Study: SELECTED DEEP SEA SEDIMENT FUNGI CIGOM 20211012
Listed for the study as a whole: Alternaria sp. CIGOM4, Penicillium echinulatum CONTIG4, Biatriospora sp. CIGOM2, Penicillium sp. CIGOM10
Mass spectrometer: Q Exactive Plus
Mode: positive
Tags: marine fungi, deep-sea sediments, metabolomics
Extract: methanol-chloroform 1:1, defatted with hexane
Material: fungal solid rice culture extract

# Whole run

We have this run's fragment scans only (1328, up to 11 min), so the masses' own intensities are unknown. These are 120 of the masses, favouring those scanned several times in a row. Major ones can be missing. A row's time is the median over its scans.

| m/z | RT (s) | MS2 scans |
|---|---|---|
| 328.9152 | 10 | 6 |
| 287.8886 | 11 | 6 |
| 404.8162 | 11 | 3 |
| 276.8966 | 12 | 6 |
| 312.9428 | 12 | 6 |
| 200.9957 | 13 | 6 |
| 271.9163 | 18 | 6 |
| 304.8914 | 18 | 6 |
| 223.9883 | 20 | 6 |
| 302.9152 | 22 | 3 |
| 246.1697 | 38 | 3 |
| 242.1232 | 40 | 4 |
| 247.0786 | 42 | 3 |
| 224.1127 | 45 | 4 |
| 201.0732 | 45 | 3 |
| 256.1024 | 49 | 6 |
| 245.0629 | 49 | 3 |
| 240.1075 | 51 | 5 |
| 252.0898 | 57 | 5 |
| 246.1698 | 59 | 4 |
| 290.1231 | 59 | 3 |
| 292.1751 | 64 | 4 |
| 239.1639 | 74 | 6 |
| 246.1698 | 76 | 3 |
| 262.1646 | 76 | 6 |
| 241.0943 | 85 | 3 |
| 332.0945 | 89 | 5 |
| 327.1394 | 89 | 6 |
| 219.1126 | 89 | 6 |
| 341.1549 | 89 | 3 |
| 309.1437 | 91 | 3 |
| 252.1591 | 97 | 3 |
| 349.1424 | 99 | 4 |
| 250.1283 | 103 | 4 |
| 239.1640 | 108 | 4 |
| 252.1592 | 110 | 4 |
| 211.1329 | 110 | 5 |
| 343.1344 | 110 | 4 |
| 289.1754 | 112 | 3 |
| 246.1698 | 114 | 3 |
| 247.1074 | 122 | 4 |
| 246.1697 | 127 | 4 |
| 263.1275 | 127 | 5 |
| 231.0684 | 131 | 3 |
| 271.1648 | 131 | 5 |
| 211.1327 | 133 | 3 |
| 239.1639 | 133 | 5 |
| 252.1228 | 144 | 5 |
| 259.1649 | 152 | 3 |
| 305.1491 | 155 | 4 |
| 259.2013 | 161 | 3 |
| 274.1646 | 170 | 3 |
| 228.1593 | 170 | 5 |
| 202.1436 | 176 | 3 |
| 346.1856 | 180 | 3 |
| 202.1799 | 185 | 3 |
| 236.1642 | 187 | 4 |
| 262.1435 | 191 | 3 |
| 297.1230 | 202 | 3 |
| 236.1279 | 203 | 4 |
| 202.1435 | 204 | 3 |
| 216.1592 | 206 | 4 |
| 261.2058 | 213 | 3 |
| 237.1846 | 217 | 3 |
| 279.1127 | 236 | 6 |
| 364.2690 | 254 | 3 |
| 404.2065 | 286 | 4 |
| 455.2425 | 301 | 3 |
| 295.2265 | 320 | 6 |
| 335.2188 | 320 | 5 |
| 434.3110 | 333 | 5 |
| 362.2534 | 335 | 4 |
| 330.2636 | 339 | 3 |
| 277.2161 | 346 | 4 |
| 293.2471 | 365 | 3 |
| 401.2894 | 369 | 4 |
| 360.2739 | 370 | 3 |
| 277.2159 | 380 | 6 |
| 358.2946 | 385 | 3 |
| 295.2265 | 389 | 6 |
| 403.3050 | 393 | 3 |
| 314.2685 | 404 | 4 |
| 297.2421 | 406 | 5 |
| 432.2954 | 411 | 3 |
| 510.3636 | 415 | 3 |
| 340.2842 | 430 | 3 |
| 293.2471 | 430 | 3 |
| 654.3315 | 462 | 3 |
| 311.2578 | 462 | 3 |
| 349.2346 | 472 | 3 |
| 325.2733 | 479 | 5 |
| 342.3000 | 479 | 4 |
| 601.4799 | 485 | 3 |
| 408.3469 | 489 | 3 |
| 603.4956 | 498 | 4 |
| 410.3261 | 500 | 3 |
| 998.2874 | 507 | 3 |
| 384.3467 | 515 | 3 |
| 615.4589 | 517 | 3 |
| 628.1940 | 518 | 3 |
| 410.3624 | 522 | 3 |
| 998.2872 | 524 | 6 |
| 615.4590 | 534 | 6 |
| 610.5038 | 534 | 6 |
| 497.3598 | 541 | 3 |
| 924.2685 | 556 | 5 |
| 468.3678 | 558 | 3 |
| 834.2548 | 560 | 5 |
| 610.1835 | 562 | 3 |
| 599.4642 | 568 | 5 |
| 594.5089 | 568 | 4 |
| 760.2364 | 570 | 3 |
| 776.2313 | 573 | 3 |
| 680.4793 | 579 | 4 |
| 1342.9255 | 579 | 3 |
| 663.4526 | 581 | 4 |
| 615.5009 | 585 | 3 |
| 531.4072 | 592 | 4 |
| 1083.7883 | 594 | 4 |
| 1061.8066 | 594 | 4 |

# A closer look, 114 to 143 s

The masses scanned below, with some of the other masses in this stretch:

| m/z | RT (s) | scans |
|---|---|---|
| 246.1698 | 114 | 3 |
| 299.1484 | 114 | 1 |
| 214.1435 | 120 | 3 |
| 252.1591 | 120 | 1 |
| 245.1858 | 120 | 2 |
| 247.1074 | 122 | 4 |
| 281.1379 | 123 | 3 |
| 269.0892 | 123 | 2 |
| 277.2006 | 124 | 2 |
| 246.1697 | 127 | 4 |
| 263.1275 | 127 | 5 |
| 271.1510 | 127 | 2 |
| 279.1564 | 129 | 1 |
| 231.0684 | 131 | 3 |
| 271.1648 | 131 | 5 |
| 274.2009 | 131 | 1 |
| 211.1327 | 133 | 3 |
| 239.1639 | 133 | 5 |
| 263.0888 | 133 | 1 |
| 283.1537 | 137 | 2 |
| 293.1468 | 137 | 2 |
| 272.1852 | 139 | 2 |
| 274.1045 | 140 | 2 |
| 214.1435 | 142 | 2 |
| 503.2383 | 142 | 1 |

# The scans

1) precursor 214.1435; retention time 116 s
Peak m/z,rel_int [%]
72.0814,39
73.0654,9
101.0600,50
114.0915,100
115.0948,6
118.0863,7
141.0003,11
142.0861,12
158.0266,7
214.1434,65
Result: Composition C11H20NO3+; not identified further.
Assigned peaks:
  72.0814: C4H10N+
  73.0654: C4H9O+
  101.0600: C5H9O2+
  114.0915: C6H12NO+
  118.0863: C5H12NO2+
  142.0861: C7H12NO2+
  214.1434: precursor

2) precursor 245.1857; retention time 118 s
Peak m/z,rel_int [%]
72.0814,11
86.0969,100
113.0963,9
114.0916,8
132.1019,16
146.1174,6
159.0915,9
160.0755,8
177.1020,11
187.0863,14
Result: Ion C12H25N2O3+, likely [M+H]+ of C12H24N2O3; structure open. Likely class: Carboxylic acids and derivatives.
Assigned peaks:
  72.0814: C4H10N+
  86.0969: C5H12N+
  113.0963: C7H13O+
  114.0916: C6H12NO+
  132.1019: C6H14NO2+
  146.1174: C7H16NO2+
Candidates for C12H24N2O3 [M+H]+, with the chance of each:
  H-Leu-Ile-OH, CCC(C)C(NC(=O)C(N)CC(C)C)C(=O)O, p=14%
  not listed, p=86%

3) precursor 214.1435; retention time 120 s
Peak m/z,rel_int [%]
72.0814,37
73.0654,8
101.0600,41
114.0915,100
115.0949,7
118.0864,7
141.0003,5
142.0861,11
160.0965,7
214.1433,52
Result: Composition C11H20NO3+; not identified further.
Assigned peaks:
  72.0814: C4H10N+
  73.0654: C4H9O+
  101.0600: C5H9O2+
  114.0915: C6H12NO+
  118.0864: C5H12NO2+
  142.0861: C7H12NO2+
  160.0965: C7H14NO3+
  214.1433: precursor

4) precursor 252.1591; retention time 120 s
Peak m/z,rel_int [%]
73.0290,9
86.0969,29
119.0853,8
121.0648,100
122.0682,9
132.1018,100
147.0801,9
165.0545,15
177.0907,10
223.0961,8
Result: Ion C14H22NO3+, likely [M+H]+ of C14H21NO3; structure open. Likely class: Carboxylic acids and derivatives.
Assigned peaks:
  73.0290: C3H5O2+
  86.0969: C5H12N+
  119.0853: C9H11+
  121.0648: C8H9O+
  132.1018: C6H14NO2+
  147.0801: C10H11O+
  165.0545: C9H9O3+
  177.0907: C11H13O2+

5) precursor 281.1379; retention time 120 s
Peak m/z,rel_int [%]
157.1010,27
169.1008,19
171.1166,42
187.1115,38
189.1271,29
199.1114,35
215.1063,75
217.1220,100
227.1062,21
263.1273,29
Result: Ion C15H21O5+, likely [M+H]+ of C15H20O5; structure open.
Assigned peaks:
  157.1010: C12H13+
  169.1008: C13H13+
  171.1166: C13H15+
  187.1115: C13H15O+
  189.1271: C13H17O+
  199.1114: C14H15O+
  215.1063: C14H15O2+
  217.1220: C14H17O2+
  227.1062: C15H15O2+
  263.1273: C15H19O4+

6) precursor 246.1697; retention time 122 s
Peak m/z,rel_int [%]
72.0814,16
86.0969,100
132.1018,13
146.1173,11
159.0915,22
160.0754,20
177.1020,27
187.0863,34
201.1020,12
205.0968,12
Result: Composition C12H24NO4+; not identified further. Likely class: Carboxylic acids and derivatives.
Assigned peaks:
  72.0814: C4H10N+
  86.0969: C5H12N+
  132.1018: C6H14NO2+
  146.1173: C7H16NO2+

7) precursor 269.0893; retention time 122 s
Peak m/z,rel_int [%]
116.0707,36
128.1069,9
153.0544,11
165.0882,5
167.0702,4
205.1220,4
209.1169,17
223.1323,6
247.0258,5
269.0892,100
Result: Ion C13H14N2NaO3+, likely [M+Na]+ of C13H14N2O3; structure open. This ion alone may not settle the call.
Assigned peaks:
  116.0707: C5H10NO2+
  153.0544: C8H9O3+
  167.0702: C9H11O3+
  269.0892: precursor

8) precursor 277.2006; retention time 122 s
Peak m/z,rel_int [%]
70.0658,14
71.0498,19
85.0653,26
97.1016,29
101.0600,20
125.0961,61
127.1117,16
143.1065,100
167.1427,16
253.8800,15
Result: Small ions: 143.1065 C8H15O2+, 127.1117 C8H15O+, 101.0600 C5H9O2+, 97.1016 C7H13+, 85.0653 C5H9O+. No formula scored well. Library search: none.

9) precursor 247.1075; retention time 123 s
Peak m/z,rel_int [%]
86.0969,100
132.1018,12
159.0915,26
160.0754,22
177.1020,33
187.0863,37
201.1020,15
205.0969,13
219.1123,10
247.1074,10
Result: Elutes with scan 7, and together they fit one molecule, C13H14N2O3, as [M+Na]+ there and [M+H]+ here. That would make the ion C13H15N2O3+.
Assigned peaks:
  159.0915: C10H11N2+
  160.0754: C10H10NO+
  177.1020: C10H13N2O+
  187.0863: C11H11N2O+
  201.1020: C12H13N2O+
  205.0969: C11H13N2O2+
  219.1123: C12H15N2O2+
  247.1074: precursor
Candidates for C13H14N2O3 [M+H]+, with the chance of each:
  CC(=O)C(=O)NCCc1c[nH]c2ccc(O)cc12 (in silico), p=7%
  CC(=O)N(C=O)CCc1c[nH]c2ccc(O)cc12 (in silico), p=7%
  not listed, p=86%

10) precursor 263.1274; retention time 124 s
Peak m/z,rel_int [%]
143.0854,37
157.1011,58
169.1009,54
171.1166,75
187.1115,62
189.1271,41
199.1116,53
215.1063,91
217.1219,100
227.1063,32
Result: Elutes with scan 5, and the two masses fit one molecule, C15H20O5, as [M+H]+ there and [M+H-H2O]+ here. The ion is then C15H19O4+.
Assigned peaks:
  143.0854: C11H11+
  157.1011: C12H13+
  169.1009: C13H13+
  171.1166: C13H15+
  187.1115: C13H15O+
  189.1271: C13H17O+
  199.1116: C14H15O+
  215.1063: C14H15O2+
  217.1219: C14H17O2+
  227.1063: C15H15O2+

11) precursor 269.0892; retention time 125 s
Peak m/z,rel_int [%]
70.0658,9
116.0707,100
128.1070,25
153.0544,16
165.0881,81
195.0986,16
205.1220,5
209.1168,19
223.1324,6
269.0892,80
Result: Composition C13H14N2NaO3+; not identified further. This ion alone may not settle the call.

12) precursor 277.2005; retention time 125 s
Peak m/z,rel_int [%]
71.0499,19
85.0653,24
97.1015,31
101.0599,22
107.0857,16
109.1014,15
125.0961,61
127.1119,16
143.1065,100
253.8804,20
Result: Small ions: 143.1065 C8H15O2+, 127.1119 C8H15O+, 109.1014 C8H13+, 107.0857 C8H11+, 101.0599 C5H9O2+, 97.1015 C7H13+, 85.0653 C5H9O+. No formula scored well. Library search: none.

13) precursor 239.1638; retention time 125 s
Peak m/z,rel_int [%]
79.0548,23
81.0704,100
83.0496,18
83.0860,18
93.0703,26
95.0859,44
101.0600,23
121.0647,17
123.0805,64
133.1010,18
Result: Composition C14H23O3+; not identified further.
Assigned peaks:
  79.0548: C6H7+
  81.0704: C6H9+
  83.0496: C5H7O+
  83.0860: C6H11+
  93.0703: C7H9+
  95.0859: C7H11+
  101.0600: C5H9O2+
  121.0647: C8H9O+
  123.0805: C8H11O+
  133.1010: C10H13+

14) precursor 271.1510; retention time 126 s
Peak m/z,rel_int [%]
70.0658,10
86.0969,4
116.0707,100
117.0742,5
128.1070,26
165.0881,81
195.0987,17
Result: Small ions: 128.1070 C7H14NO+. No formula scored well. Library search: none.

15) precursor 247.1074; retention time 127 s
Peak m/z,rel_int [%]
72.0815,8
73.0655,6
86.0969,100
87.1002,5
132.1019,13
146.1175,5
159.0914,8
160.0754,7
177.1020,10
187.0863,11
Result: Appears at about the same time as scan 7, and the two masses fit one molecule, C13H14N2O3, as [M+Na]+ there and [M+H]+ here. So this ion is probably C13H15N2O3+.

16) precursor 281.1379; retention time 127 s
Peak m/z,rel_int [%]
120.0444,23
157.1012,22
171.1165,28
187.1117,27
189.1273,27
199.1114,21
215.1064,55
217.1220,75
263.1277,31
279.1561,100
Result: Ion C15H21O5+, likely [M+H]+ of C15H20O5; structure open.
Assigned peaks:
  157.1012: C12H13+
  171.1165: C13H15+
  187.1117: C13H15O+
  189.1273: C13H17O+
  199.1114: C14H15O+
  215.1064: C14H15O2+
  217.1220: C14H17O2+
  263.1277: C15H19O4+

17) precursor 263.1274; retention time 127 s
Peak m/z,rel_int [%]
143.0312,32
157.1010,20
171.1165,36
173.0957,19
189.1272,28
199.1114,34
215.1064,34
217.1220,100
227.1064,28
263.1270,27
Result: Elutes with scan 5, and the two masses fit one molecule, C15H20O5, as [M+H]+ there and [M+H-H2O]+ here. So this ion is probably C15H19O4+.
Assigned peaks:
  157.1010: C12H13+
  171.1165: C13H15+
  173.0957: C12H13O+
  189.1272: C13H17O+
  199.1114: C14H15O+
  215.1064: C14H15O2+
  217.1220: C14H17O2+
  227.1064: C15H15O2+
  263.1270: precursor

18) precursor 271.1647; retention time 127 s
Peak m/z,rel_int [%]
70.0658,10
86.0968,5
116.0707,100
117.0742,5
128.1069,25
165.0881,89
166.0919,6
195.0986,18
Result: Ion C13H23N2O4+, likely [M+H]+ of C13H22N2O4; structure open. Likely class: Carboxylic acids and derivatives.
Assigned peaks:
  70.0658: C4H8N+
  86.0968: C5H12N+
  116.0707: C5H10NO2+
  128.1069: C7H14NO+
  165.0881: C5H13N2O4+
Candidates for C13H22N2O4 [M+H]+, with the chance of each:
  CC(=O)NC(CC(C)C)C(=O)N1CCCC1C(=O)O, p=10%
  CCC(C)C(NC(C)=O)C(=O)N1CCCC1C(=O)O (in silico), p=7%
  not listed, p=83%

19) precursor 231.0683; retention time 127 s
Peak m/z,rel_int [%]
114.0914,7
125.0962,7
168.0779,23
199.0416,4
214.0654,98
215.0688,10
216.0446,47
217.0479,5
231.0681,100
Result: Ion C10H15O4S+, likely [M+H]+ of C10H14O4S; structure open.
Assigned peaks:
  125.0962: C8H13O+
  168.0779: C9H12O3+•
  214.0654: C10H14O3S+•
  216.0446: C9H12O4S+•
  231.0681: precursor
Candidates for C10H14O4S [M+H]+, with the chance of each:
  1,2,3-trimethoxy-5-methylsulfinylbenzene, COc1cc(S(C)=O)cc(OC)c1OC, p=14%
  COc1cc(OC)c([S+](C)[O-])cc1OC (in silico), p=9%
  COc1cc([S+](C)[O-])c(C)c(O)c1OC (in silico), p=3%
  not listed, p=74%

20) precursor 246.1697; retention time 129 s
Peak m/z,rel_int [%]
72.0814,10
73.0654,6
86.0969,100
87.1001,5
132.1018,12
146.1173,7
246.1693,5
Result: Composition C12H24NO4+; not identified further. Likely class: Carboxylic acids and derivatives.
Assigned peaks:
  72.0814: C4H10N+
  73.0654: C4H9O+
  86.0969: C5H12N+
  132.1018: C6H14NO2+
  146.1173: C7H16NO2+
  246.1693: precursor

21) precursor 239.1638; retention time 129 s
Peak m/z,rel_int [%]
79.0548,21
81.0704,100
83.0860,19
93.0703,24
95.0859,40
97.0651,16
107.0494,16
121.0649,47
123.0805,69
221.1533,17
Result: Composition C14H23O3+; not identified further.
Assigned peaks:
  79.0548: C6H7+
  81.0704: C6H9+
  83.0860: C6H11+
  93.0703: C7H9+
  95.0859: C7H11+
  97.0651: C6H9O+
  107.0494: C7H7O+
  121.0649: C8H9O+
  123.0805: C8H11O+
  221.1533: C14H21O2+

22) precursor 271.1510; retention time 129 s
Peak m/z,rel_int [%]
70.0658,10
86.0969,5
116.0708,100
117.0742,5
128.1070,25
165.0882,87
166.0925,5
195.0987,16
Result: Ion formula probably C10H19N6O3+. The call may need more than this one scan.
Assigned peaks:
  70.0658: C4H8N+
  86.0969: C5H12N+
  116.0708: C5H10NO2+
  128.1070: C7H14NO+
  165.0882: C6H9N6+
  195.0987: C7H11N6O+

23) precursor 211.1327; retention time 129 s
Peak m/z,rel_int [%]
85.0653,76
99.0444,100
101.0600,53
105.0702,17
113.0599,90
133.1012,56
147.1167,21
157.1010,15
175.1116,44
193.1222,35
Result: Composition C12H19O3+; not identified further.
Assigned peaks:
  85.0653: C5H9O+
  99.0444: C5H7O2+
  101.0600: C5H9O2+
  105.0702: C8H9+
  113.0599: C6H9O2+
  133.1012: C10H13+
  147.1167: C11H15+
  157.1010: C12H13+
  175.1116: C12H15O+
  193.1222: C12H17O2+

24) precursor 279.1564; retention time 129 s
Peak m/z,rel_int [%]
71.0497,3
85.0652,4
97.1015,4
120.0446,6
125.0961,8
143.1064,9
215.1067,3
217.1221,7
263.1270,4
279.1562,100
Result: Ion C14H24NaO4+, likely [M+Na]+ of C14H24O4; structure open. This ion alone may not settle the call.
Assigned peaks:
  71.0497: C4H7O+
  85.0652: C5H9O+
  97.1015: C7H13+
  125.0961: C8H13O+
  143.1064: C8H15O2+
  279.1562: precursor

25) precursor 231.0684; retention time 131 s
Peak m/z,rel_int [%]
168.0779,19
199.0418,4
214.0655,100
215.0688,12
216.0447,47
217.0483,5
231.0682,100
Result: Ion C10H15O4S+, likely [M+H]+ of C10H14O4S; structure open.
Assigned peaks:
  168.0779: C9H12O3+•
  199.0418: C9H11O3S+
  214.0655: C10H14O3S+•
  216.0447: C9H12O4S+•
  231.0682: precursor
Candidates for C10H14O4S [M+H]+, with the chance of each:
  1,2,3-trimethoxy-5-methylsulfinylbenzene, COc1cc(S(C)=O)cc(OC)c1OC, p=14%
  COc1cc(OC)c([S+](C)[O-])cc1OC (in silico), p=9%
  COc1cc([S+](C)[O-])c(C)c(O)c1OC (in silico), p=3%
  not listed, p=74%

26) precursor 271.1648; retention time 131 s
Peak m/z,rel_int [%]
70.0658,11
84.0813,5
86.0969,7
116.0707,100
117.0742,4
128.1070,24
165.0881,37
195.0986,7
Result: Ion C13H23N2O4+, likely [M+H]+ of C13H22N2O4; structure open. Likely class: Carboxylic acids and derivatives.
Assigned peaks:
  70.0658: C4H8N+
  84.0813: C5H10N+
  86.0969: C5H12N+
  116.0707: C5H10NO2+
  128.1070: C7H14NO+
  165.0881: C5H13N2O4+
Candidates for C13H22N2O4 [M+H]+, with the chance of each:
  CC(=O)NC(CC(C)C)C(=O)N1CCCC1C(=O)O, p=10%
  CCC(C)C(NC(C)=O)C(=O)N1CCCC1C(=O)O (in silico), p=7%
  not listed, p=83%

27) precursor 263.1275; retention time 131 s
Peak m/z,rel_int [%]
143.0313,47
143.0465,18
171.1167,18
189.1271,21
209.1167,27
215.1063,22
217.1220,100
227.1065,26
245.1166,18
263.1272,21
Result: Appears at about the same time as scan 5, and the two masses fit one molecule, C15H20O5, as [M+H]+ there and [M+H-H2O]+ here. So this ion is probably C15H19O4+.
Assigned peaks:
  171.1167: C13H15+
  189.1271: C13H17O+
  209.1167: C12H17O3+
  215.1063: C14H15O2+
  217.1220: C14H17O2+
  227.1065: C15H15O2+
  245.1166: C15H17O3+
  263.1272: precursor

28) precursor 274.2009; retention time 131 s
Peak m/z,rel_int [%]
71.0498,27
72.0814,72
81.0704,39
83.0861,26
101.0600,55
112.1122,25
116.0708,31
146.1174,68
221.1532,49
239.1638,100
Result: Appears at about the same time as scan 24, and together they fit one molecule, C14H24O4, as [M+Na]+ there and [M+NH4]+ here. So this ion is probably C14H28NO4+.
Assigned peaks:
  71.0498: C4H7O+
  81.0704: C6H9+
  83.0861: C6H11+
  101.0600: C5H9O2+
  221.1532: C14H21O2+
  239.1638: C14H23O3+

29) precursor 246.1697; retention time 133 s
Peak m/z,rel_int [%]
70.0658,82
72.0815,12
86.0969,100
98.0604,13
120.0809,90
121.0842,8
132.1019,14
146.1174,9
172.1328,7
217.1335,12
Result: Composition C12H24NO4+; not identified further. Likely class: Carboxylic acids and derivatives.
Assigned peaks:
  70.0658: C4H8N+
  72.0815: C4H10N+
  86.0969: C5H12N+
  98.0604: C5H8NO+
  120.0809: C8H10N+
  132.1019: C6H14NO2+
  146.1174: C7H16NO2+
  172.1328: C9H18NO2+

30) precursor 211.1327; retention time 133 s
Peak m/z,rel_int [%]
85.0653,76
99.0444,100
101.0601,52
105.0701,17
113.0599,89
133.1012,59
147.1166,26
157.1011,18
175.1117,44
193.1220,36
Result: Composition C12H19O3+; not identified further.
Assigned peaks:
  85.0653: C5H9O+
  99.0444: C5H7O2+
  101.0601: C5H9O2+
  105.0701: C8H9+
  113.0599: C6H9O2+
  133.1012: C10H13+
  147.1166: C11H15+
  157.1011: C12H13+
  175.1117: C12H15O+
  193.1220: C12H17O2+

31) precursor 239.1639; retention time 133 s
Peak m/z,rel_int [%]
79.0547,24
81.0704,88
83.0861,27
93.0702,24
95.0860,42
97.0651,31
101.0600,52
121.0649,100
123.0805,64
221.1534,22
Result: Composition C14H23O3+; not identified further.
Assigned peaks:
  79.0547: C6H7+
  81.0704: C6H9+
  83.0861: C6H11+
  93.0702: C7H9+
  95.0860: C7H11+
  97.0651: C6H9O+
  101.0600: C5H9O2+
  121.0649: C8H9O+
  123.0805: C8H11O+
  221.1534: C14H21O2+

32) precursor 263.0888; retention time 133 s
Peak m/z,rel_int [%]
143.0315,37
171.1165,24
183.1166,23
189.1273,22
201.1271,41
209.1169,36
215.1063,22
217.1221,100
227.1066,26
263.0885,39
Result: No formula scored well. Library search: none.

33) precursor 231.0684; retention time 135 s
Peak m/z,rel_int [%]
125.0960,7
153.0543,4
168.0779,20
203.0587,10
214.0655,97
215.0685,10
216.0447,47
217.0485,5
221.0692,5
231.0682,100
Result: Ion C10H15O4S+, likely [M+H]+ of C10H14O4S; structure open.
Assigned peaks:
  125.0960: C8H13O+
  153.0543: C8H9O3+
  168.0779: C9H12O3+•
  214.0655: C10H14O3S+•
  216.0447: C9H12O4S+•
  231.0682: precursor
Candidates for C10H14O4S [M+H]+, with the chance of each:
  1,2,3-trimethoxy-5-methylsulfinylbenzene, COc1cc(S(C)=O)cc(OC)c1OC, p=14%
  COc1cc(OC)c([S+](C)[O-])cc1OC (in silico), p=9%
  COc1cc([S+](C)[O-])c(C)c(O)c1OC (in silico), p=3%
  not listed, p=74%

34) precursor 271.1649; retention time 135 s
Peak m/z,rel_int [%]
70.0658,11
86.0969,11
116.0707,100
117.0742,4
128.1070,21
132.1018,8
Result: Ion C13H23N2O4+, likely [M+H]+ of C13H22N2O4; structure open. Likely class: Carboxylic acids and derivatives.
Assigned peaks:
  70.0658: C4H8N+
  86.0969: C5H12N+
  116.0707: C5H10NO2+
  128.1070: C7H14NO+
  132.1018: C6H14NO2+
Candidates for C13H22N2O4 [M+H]+, with the chance of each:
  CC(=O)NC(CC(C)C)C(=O)N1CCCC1C(=O)O, p=10%
  CCC(C)C(NC(C)=O)C(=O)N1CCCC1C(=O)O (in silico), p=7%
  not listed, p=83%

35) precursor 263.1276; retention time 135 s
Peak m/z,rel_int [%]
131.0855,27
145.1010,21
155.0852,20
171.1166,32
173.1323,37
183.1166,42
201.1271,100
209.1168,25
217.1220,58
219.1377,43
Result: This mass peaks at the same time as that of scan 5, and together they fit one molecule, C15H20O5, as [M+H]+ there and [M+H-H2O]+ here. The ion is then C15H19O4+.
Assigned peaks:
  131.0855: C10H11+
  145.1010: C11H13+
  155.0852: C12H11+
  171.1166: C13H15+
  173.1323: C13H17+
  183.1166: C14H15+
  201.1271: C14H17O+
  209.1168: C12H17O3+
  217.1220: C14H17O2+
  219.1377: C14H19O2+

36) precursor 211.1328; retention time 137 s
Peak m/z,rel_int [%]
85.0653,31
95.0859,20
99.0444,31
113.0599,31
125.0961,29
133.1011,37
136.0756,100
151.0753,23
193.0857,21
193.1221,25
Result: Ion C12H19O3+, likely [M+H]+ of C12H18O3; structure open.
Assigned peaks:
  85.0653: C5H9O+
  95.0859: C7H11+
  99.0444: C5H7O2+
  113.0599: C6H9O2+
  125.0961: C8H13O+
  133.1011: C10H13+
  151.0753: C9H11O2+
  193.1221: C12H17O2+
Candidates for C12H18O3 [M+H]+, with the chance of each:
  Jasmonic acid, CCC=CCC1C(=O)CCC1CC(=O)O, p=20%
  not listed, p=80%

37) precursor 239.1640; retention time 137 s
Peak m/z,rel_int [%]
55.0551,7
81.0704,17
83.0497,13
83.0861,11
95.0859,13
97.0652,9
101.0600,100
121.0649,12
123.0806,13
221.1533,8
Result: Composition C14H23O3+; not identified further.
Assigned peaks:
  55.0551: C4H7+
  81.0704: C6H9+
  83.0497: C5H7O+
  83.0861: C6H11+
  95.0859: C7H11+
  97.0652: C6H9O+
  101.0600: C5H9O2+
  121.0649: C8H9O+
  123.0806: C8H11O+
  221.1533: C14H21O2+

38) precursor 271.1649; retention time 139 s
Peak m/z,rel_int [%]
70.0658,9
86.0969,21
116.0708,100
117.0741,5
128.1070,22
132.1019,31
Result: Ion C13H23N2O4+, likely [M+H]+ of C13H22N2O4; structure open. Likely class: Carboxylic acids and derivatives.
Assigned peaks:
  70.0658: C4H8N+
  86.0969: C5H12N+
  116.0708: C5H10NO2+
  128.1070: C7H14NO+
  132.1019: C6H14NO2+
Candidates for C13H22N2O4 [M+H]+, with the chance of each:
  CC(=O)NC(CC(C)C)C(=O)N1CCCC1C(=O)O, p=10%
  CCC(C)C(NC(C)=O)C(=O)N1CCCC1C(=O)O (in silico), p=7%
  not listed, p=83%

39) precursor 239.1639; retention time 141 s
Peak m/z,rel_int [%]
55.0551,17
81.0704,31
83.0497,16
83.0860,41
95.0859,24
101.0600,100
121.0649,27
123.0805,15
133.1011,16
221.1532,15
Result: Composition C14H23O3+; not identified further.
Assigned peaks:
  55.0551: C4H7+
  81.0704: C6H9+
  83.0497: C5H7O+
  83.0860: C6H11+
  95.0859: C7H11+
  101.0600: C5H9O2+
  121.0649: C8H9O+
  123.0805: C8H11O+
  133.1011: C10H13+
  221.1532: C14H21O2+

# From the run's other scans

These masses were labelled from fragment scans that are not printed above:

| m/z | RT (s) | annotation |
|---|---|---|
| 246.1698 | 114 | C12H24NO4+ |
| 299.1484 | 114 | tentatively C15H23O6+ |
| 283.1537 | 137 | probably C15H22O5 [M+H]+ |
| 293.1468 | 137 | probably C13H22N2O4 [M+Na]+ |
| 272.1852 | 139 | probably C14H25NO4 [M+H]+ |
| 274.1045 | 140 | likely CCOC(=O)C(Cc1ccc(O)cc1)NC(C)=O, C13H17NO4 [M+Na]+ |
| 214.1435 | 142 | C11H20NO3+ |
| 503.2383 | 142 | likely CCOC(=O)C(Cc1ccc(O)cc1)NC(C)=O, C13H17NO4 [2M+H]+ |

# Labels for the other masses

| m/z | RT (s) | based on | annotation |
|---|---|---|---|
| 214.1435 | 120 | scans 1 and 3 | C11H20NO3+ |
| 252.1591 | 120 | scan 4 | probably C14H21NO3 [M+H]+ |
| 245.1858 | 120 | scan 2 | probably C12H24N2O3 [M+H]+ |
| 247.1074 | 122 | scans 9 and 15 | probably C13H14N2O3 [M+H]+ |
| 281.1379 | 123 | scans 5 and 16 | probably C15H20O5 [M+H]+ |
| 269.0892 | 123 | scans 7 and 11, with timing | probably [M+Na]+ of the molecule that gives 247.1074 (C13H14N2O3) |
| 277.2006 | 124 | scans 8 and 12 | unknown |
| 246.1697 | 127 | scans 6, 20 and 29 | C12H24NO4+ |
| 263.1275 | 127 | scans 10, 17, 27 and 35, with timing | probably [M+H-H2O]+ of the molecule that gives 281.1379 (C15H20O5) |
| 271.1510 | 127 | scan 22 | tentatively C10H19N6O3+ |
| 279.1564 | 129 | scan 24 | probably C14H24O4 [M+Na]+ |
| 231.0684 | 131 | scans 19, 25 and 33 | probably C10H14O4S [M+H]+ |
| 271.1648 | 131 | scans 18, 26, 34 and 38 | probably C13H22N2O4 [M+H]+ |
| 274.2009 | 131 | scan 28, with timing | probably [M+NH4]+ of the molecule that gives 279.1564 (C14H24O4) |
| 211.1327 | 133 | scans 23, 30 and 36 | probably C12H18O3 [M+H]+ |
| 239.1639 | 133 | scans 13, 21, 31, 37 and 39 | C14H23O3+ |
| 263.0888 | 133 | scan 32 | unknown |

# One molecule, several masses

- At 122 s, 2 masses probably come from one molecule, C13H14N2O3: 247.1074 [M+H]+ and 269.0892 [M+Na]+.
- At 123 s, 2 masses probably come from one molecule, C15H20O5: 281.1379 [M+H]+ and 263.1275 [M+H-H2O]+.
- At 129 s, 2 masses probably come from one molecule, C14H24O4: 279.1564 [M+Na]+ and 274.2009 [M+NH4]+.